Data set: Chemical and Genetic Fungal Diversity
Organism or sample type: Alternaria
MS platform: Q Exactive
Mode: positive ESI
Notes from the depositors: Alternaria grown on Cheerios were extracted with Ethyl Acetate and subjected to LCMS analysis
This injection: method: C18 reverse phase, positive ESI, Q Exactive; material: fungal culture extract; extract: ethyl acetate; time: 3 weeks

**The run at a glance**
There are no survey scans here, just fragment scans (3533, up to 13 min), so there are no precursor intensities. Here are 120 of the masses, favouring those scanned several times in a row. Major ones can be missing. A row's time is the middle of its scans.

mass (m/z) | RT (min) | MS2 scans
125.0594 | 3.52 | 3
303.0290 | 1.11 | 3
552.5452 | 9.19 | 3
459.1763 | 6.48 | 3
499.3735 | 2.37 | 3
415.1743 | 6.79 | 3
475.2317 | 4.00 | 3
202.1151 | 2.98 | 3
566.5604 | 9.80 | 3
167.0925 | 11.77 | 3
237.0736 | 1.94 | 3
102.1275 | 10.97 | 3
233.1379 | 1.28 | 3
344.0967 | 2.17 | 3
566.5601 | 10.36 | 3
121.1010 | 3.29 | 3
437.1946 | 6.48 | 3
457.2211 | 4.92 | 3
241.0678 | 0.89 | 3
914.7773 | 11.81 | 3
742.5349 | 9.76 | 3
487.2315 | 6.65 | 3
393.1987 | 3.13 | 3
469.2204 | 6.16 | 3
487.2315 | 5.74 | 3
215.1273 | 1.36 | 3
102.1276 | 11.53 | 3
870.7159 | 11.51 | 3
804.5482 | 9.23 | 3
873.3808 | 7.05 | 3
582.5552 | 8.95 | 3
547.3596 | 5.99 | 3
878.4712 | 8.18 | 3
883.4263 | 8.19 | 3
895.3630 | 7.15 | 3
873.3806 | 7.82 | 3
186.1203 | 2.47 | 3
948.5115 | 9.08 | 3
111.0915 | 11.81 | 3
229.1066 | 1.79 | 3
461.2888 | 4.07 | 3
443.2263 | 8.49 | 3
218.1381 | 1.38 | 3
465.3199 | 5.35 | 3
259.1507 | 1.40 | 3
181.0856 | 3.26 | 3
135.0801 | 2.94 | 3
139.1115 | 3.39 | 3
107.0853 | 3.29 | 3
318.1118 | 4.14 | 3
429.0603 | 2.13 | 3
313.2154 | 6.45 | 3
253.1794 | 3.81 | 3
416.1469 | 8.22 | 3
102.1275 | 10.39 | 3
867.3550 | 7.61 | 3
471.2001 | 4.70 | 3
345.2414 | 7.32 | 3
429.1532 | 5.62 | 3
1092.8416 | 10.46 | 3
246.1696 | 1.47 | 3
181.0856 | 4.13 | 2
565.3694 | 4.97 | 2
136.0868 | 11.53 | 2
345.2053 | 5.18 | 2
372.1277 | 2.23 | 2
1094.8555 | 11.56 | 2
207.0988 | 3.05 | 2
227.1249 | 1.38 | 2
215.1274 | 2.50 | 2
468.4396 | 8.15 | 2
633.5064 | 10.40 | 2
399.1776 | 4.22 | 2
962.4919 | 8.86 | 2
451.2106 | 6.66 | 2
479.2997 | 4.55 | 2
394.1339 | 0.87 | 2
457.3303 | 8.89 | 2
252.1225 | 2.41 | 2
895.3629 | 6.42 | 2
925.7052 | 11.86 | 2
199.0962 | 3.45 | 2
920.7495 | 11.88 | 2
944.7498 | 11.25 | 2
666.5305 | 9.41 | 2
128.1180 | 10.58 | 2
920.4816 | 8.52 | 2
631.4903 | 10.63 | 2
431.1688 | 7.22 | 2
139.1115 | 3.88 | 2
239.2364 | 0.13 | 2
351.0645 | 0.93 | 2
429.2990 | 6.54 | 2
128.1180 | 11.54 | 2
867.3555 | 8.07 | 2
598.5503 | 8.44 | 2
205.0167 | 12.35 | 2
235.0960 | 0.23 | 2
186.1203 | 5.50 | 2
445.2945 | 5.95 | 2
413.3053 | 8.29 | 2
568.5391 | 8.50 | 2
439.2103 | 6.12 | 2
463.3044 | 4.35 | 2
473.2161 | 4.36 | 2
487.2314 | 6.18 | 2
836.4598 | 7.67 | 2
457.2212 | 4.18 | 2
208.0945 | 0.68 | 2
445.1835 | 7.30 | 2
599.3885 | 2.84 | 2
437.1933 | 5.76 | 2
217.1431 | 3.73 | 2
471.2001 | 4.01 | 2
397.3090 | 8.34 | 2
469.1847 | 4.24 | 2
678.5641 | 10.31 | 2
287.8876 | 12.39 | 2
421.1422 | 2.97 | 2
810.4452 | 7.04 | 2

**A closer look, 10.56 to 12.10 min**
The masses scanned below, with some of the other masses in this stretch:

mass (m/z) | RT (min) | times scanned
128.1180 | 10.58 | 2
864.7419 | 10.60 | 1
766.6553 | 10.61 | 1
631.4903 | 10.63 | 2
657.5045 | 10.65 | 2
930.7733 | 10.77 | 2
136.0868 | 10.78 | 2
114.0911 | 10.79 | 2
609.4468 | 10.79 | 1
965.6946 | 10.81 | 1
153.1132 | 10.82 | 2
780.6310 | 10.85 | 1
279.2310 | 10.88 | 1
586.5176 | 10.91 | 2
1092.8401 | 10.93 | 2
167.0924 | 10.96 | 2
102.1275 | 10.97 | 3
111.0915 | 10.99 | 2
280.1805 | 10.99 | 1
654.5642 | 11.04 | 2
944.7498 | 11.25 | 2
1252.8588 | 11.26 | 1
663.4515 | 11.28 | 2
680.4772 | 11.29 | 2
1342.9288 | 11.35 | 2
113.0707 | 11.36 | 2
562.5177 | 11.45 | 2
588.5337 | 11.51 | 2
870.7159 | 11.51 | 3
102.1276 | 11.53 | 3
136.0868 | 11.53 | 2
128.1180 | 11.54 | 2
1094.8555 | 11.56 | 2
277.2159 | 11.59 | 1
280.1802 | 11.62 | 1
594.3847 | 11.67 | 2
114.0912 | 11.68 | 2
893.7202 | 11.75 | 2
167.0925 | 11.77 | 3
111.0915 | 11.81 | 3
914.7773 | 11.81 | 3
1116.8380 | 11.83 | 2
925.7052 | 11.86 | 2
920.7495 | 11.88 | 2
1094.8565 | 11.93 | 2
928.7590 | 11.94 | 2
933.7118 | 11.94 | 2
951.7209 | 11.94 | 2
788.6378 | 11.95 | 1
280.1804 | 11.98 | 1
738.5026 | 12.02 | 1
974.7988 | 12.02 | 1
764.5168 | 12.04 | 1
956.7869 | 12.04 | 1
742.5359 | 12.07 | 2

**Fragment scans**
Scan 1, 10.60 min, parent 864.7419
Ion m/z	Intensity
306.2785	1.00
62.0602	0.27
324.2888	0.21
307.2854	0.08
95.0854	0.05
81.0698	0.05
Best ion formula, uncertain: C56H98NO5+. This ion alone may not settle the call.
Peak assignments:
- m/z 62.0602 C2H8NO+
- m/z 81.0698 C6H9+
- m/z 95.0854 C7H11+
- m/z 306.2785 C20H36NO+
- m/z 324.2888 C20H38NO2+

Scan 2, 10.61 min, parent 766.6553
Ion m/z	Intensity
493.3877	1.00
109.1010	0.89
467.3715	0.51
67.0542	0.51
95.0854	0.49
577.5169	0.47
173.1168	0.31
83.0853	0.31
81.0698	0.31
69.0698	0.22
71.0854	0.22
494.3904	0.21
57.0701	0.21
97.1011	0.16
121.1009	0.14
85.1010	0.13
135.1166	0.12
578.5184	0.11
Best ion formula, uncertain: C46H88NO7+.
Peak assignments:
- m/z 57.0701 C4H9+
- m/z 67.0542 C5H7+
- m/z 69.0698 C5H9+
- m/z 71.0854 C5H11+
- m/z 81.0698 C6H9+
- m/z 83.0853 C6H11+
- m/z 85.1010 C6H13+
- m/z 95.0854 C7H11+
- m/z 97.1011 C7H13+
- m/z 109.1010 C8H13+
- m/z 135.1166 C10H15+
- m/z 173.1168 C9H17O3+
- m/z 467.3715 C28H51O5+
- m/z 493.3877 C30H53O5+
- m/z 577.5169 C37H69O4+

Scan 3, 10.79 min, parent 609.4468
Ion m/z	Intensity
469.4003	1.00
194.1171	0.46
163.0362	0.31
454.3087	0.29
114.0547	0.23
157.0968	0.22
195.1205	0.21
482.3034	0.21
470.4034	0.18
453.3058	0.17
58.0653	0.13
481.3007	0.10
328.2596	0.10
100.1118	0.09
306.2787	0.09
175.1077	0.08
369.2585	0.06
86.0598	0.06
Best ion formula, uncertain: C37H62NaO5+. This ion alone may not settle the call.

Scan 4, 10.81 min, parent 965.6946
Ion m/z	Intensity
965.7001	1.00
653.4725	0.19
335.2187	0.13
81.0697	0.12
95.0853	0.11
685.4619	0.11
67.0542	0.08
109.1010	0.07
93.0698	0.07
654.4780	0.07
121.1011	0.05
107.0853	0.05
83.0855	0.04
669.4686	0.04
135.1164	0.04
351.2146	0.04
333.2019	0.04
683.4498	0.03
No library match. No confident formula. By mass alone: 135.1164 C10H15+, 109.1010 C8H13+, 107.0853 C8H11+, 95.0853 C7H11+, 93.0698 C7H9+, 83.0855 C6H11+, 81.0697 C6H9+, 67.0542 C5H7+.

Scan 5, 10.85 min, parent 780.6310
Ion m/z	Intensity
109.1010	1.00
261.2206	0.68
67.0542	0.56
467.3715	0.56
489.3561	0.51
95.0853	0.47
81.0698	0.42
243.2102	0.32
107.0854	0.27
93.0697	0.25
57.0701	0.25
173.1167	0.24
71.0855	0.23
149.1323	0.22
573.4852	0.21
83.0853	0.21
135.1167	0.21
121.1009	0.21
Best ion formula, uncertain: C46H86NO8+.
Peak assignments:
- m/z 57.0701 C4H9+
- m/z 67.0542 C5H7+
- m/z 71.0855 C5H11+
- m/z 81.0698 C6H9+
- m/z 83.0853 C6H11+
- m/z 93.0697 C7H9+
- m/z 95.0853 C7H11+
- m/z 107.0854 C8H11+
- m/z 109.1010 C8H13+
- m/z 135.1167 C10H15+
- m/z 149.1323 C11H17+
- m/z 173.1167 C9H17O3+
- m/z 243.2102 C18H27+
- m/z 261.2206 C18H29O+
- m/z 467.3715 C28H51O5+
- m/z 573.4852 C37H65O4+

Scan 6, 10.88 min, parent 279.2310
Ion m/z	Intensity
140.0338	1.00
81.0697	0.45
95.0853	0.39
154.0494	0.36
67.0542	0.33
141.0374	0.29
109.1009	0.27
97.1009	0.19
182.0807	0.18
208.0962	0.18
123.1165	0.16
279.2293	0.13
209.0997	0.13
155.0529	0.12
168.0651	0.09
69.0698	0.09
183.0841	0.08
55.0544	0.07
Best ion formula, uncertain: C18H31O2+.

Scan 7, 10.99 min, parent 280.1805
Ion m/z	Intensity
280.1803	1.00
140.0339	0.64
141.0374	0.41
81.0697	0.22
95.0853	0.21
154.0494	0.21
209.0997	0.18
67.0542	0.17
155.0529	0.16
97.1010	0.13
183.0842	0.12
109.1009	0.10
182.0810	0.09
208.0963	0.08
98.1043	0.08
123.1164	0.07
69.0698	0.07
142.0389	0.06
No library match. No confident formula. By mass alone: 123.1164 C9H15+, 109.1009 C8H13+, 97.1010 C7H13+, 95.0853 C7H11+, 81.0697 C6H9+, 69.0698 C5H9+, 67.0542 C5H7+.

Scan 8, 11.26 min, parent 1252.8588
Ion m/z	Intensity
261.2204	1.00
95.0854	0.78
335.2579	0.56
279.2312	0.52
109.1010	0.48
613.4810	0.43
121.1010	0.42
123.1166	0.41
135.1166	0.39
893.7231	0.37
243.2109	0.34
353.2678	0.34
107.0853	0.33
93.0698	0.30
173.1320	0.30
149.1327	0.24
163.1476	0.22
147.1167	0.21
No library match. No confident formula. By mass alone: 173.1320 C13H17+, 163.1476 C12H19+, 149.1327 C11H17+, 147.1167 C11H15+, 135.1166 C10H15+, 123.1166 C9H15+, 109.1010 C8H13+, 107.0853 C8H11+, 95.0854 C7H11+, 93.0698 C7H9+.

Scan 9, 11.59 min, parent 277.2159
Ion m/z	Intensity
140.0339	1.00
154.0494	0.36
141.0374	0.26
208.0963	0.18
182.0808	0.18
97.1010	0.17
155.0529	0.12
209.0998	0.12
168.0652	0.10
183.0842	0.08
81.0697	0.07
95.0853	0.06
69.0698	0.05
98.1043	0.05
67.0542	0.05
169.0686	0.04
Ion formula C18H29O2+; adduct and structure open. A better scan would help confirm this. Some main peaks are unassigned, so the spectrum may be mixed.

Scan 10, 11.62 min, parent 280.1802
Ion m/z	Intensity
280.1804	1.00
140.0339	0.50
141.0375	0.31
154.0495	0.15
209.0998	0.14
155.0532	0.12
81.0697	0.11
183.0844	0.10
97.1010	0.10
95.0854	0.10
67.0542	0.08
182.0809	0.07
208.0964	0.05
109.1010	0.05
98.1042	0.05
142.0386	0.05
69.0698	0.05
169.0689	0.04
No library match. No confident formula. By mass alone: 109.1010 C8H13+, 97.1010 C7H13+, 95.0854 C7H11+, 81.0697 C6H9+, 69.0698 C5H9+, 67.0542 C5H7+.

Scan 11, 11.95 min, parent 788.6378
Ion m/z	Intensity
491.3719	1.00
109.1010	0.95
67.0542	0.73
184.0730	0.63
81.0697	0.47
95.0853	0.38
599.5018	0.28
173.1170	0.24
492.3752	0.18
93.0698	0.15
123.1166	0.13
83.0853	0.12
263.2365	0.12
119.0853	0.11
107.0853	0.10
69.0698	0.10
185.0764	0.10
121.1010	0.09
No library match. No confident formula. By mass alone: 173.1170 C9H17O3+, 123.1166 C9H15+, 119.0853 C9H11+, 109.1010 C8H13+, 107.0853 C8H11+, 95.0853 C7H11+, 93.0698 C7H9+, 83.0853 C6H11+, 81.0697 C6H9+, 69.0698 C5H9+, 67.0542 C5H7+.

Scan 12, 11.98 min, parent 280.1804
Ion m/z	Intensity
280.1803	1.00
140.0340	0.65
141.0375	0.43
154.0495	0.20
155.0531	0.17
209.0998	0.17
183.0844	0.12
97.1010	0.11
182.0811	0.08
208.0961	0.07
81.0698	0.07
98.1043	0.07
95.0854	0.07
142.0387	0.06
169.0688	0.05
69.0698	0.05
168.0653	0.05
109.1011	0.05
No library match. No confident formula. By mass alone: 97.1010 C7H13+, 95.0854 C7H11+, 81.0698 C6H9+, 69.0698 C5H9+.

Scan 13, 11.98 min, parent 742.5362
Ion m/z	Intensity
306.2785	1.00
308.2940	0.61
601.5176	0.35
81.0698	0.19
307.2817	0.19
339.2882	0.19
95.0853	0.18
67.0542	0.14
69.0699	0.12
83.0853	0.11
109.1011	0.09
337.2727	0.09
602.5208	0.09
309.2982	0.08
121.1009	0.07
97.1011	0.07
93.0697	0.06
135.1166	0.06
PE 36:3, C41H76NO8P, [M+H]+; phosphatidylethanolamine by its class-specific fragments.
Peak assignments:
- m/z 67.0542 C5H7+
- m/z 69.0699 C5H9+
- m/z 81.0698 C6H9+
- m/z 83.0853 C6H11+
- m/z 93.0697 C7H9+
- m/z 95.0853 C7H11+
- m/z 97.1011 C7H13+
- m/z 109.1011 C8H13+
- m/z 135.1166 C10H15+
- m/z 306.2785 C20H36NO+
- m/z 308.2940 C20H38NO+
- m/z 337.2727 C21H37O3+
- m/z 339.2882 C21H39O3+
- m/z 601.5176 C39H69O4+

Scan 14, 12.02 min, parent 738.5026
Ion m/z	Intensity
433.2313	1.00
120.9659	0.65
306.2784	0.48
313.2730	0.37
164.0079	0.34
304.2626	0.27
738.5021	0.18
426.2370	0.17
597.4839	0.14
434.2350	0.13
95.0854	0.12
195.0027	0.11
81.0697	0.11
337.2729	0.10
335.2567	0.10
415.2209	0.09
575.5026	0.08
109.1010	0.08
Ion C39H74NNaO8P+, likely [M+Na]+ of C39H74NO8P; structure open. Class: Glycerophospholipids.
Peak assignments:
- m/z 81.0697 C6H9+
- m/z 95.0854 C7H11+
- m/z 109.1010 C8H13+
- m/z 164.0079 C2H8NNaO4P+
- m/z 195.0027 C3H9NaO6P+
- m/z 304.2626 C20H34NO+
- m/z 306.2784 C20H36NO+
- m/z 313.2730 C19H37O3+
- m/z 335.2567 C21H35O3+
- m/z 337.2729 C21H37O3+
- m/z 415.2209 C19H37NaO6P+
- m/z 426.2370 C20H38NNaO5P+
- m/z 433.2313 C19H39NaO7P+
- m/z 575.5026 C37H67O4+
- m/z 597.4839 C37H66NaO4+
- m/z 738.5021 precursor
Candidates for C39H74NO8P [M+Na]+, with the chance of each:
- LNAPE 16:0/N-18:2, CCCCCC=CCC=CCCCCCCCC(=O)NCCOP(=O)(O)OCC(O)COC(=O)CCCCCCCCCCCCCCC: 29%
- something else: 71%

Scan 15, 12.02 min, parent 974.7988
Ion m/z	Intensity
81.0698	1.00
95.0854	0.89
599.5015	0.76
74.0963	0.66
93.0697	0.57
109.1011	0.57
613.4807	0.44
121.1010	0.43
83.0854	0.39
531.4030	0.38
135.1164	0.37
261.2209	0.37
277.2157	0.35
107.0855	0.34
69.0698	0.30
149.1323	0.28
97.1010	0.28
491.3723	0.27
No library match. No confident formula. By mass alone: 149.1323 C11H17+, 135.1164 C10H15+, 109.1011 C8H13+, 107.0855 C8H11+, 97.1010 C7H13+, 95.0854 C7H11+, 93.0697 C7H9+, 83.0854 C6H11+, 81.0698 C6H9+, 74.0963 C4H12N+, 69.0698 C5H9+.

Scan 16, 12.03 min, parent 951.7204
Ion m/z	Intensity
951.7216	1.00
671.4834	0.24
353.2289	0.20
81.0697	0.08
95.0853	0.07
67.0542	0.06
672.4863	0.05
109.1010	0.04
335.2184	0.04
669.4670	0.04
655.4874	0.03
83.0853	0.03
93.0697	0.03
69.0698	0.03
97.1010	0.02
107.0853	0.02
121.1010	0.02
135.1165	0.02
Best ion formula, uncertain: C57H100NaO9+.
Peak assignments:
- m/z 67.0542 C5H7+
- m/z 69.0698 C5H9+
- m/z 81.0697 C6H9+
- m/z 83.0853 C6H11+
- m/z 93.0697 C7H9+
- m/z 95.0853 C7H11+
- m/z 97.1010 C7H13+
- m/z 107.0853 C8H11+
- m/z 109.1010 C8H13+
- m/z 135.1165 C10H15+
- m/z 335.2184 C18H32NaO4+
- m/z 353.2289 C18H34NaO5+
- m/z 655.4874 C39H68NaO6+
- m/z 669.4670 C39H66NaO7+
- m/z 671.4834 C39H68NaO7+
- m/z 951.7216 precursor

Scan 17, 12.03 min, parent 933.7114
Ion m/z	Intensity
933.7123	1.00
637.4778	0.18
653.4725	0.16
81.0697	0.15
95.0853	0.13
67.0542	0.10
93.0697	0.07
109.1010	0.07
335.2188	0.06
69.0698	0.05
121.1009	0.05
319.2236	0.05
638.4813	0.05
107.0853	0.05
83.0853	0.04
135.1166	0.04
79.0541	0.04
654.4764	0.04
Best ion formula, uncertain: C57H98NaO8+.
Peak assignments:
- m/z 67.0542 C5H7+
- m/z 69.0698 C5H9+
- m/z 79.0541 C6H7+
- m/z 81.0697 C6H9+
- m/z 83.0853 C6H11+
- m/z 93.0697 C7H9+
- m/z 95.0853 C7H11+
- m/z 107.0853 C8H11+
- m/z 109.1010 C8H13+
- m/z 135.1166 C10H15+
- m/z 319.2236 C18H32NaO3+
- m/z 335.2188 C18H32NaO4+
- m/z 637.4778 C39H66NaO5+
- m/z 653.4725 C39H66NaO6+
- m/z 933.7123 precursor

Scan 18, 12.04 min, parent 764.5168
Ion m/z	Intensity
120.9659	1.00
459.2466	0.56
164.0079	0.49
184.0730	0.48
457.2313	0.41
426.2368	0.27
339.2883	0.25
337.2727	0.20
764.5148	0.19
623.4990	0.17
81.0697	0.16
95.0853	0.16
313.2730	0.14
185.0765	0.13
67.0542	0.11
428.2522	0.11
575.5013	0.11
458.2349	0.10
Elutes with scan 13, and together they fit one molecule, C41H76NO8P, as [M+H]+ there and [M+Na]+ here. That would make the ion C41H76NNaO8P+.
Peak assignments:
- m/z 67.0542 C5H7+
- m/z 81.0697 C6H9+
- m/z 95.0853 C7H11+
- m/z 164.0079 C2H8NNaO4P+
- m/z 313.2730 C19H37O3+
- m/z 337.2727 C21H37O3+
- m/z 339.2883 C21H39O3+
- m/z 426.2368 C20H38NNaO5P+
- m/z 428.2522 C20H40NNaO5P+
- m/z 457.2313 C21H39NaO7P+
- m/z 459.2466 C21H41NaO7P+
- m/z 623.4990 C39H68NaO4+
- m/z 764.5148 precursor

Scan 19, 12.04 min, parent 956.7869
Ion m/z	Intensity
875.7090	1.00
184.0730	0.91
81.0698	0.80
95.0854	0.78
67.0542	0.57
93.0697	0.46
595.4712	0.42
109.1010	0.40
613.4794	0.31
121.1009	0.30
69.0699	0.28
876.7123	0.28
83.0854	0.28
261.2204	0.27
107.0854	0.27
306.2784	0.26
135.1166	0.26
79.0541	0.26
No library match. No confident formula. By mass alone: 135.1166 C10H15+, 109.1010 C8H13+, 107.0854 C8H11+, 95.0854 C7H11+, 93.0697 C7H9+, 83.0854 C6H11+, 81.0698 C6H9+, 79.0541 C6H7+, 69.0699 C5H9+, 67.0542 C5H7+.

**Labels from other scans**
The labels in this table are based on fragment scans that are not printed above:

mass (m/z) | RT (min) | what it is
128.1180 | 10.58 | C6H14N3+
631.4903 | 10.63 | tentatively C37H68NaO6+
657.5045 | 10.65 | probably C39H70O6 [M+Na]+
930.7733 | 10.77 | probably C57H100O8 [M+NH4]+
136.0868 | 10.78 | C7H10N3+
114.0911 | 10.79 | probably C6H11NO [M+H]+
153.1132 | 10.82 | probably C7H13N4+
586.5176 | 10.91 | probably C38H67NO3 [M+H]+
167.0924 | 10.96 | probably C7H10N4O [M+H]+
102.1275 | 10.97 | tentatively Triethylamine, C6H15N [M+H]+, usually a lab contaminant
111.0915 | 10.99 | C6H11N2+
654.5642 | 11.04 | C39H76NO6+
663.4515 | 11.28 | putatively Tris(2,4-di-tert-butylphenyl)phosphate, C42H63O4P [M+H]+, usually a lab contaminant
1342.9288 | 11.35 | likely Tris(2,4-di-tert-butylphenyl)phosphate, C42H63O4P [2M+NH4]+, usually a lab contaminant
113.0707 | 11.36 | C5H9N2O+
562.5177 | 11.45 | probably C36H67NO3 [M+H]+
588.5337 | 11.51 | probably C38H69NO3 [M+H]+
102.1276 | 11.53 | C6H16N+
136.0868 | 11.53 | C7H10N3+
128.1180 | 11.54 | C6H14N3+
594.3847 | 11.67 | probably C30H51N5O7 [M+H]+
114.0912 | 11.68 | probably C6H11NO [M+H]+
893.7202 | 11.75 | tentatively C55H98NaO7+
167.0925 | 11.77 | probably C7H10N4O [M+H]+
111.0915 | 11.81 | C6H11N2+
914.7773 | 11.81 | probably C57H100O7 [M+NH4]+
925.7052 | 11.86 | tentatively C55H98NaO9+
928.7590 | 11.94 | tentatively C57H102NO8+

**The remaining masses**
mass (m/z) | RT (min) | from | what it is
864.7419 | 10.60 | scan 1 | tentatively C56H98NO5+
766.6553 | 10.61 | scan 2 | tentatively C46H88NO7+
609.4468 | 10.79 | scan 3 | tentatively C37H62NaO5+
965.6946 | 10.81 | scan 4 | no label
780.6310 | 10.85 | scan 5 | tentatively C46H86NO8+
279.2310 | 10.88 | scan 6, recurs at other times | tentatively C18H31O2+ (perhaps background, or a peak's tail)
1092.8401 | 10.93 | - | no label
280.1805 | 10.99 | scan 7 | no label
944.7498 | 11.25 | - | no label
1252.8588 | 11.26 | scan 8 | no label
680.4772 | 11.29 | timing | probably [M+NH4]+ of the molecule that gives 663.4515 (putatively Tris(2,4-di-tert-butylphenyl)phosphate), usually a lab contaminant
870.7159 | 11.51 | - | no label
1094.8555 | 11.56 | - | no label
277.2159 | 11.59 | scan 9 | probably C18H29O2+ (the spectrum may be mixed)
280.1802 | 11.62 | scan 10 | no label
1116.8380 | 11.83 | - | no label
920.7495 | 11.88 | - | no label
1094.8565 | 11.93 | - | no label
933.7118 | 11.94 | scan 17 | tentatively C57H98NaO8+
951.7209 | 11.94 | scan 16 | tentatively C57H100NaO9+
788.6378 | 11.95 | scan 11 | no label
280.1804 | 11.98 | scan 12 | no label
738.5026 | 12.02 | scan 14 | probably C39H74NO8P [M+Na]+
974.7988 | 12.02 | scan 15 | no label
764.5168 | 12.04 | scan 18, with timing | probably [M+Na]+ of the molecule that gives 742.5359 (PE 36:3)
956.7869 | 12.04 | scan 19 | no label
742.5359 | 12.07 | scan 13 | PE 36:3, C41H76NO8P [M+H]+

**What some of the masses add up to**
- At 11.28 min, 2 masses probably come from one molecule, putatively Tris(2,4-di-tert-butylphenyl)phosphate (C42H63O4P), usually a lab contaminant: 663.4515 [M+H]+ and 680.4772 [M+NH4]+.
- At 12.07 min, 2 masses probably come from one molecule, PE 36:3 (C41H76NO8P): 742.5359 [M+H]+ and 764.5168 [M+Na]+.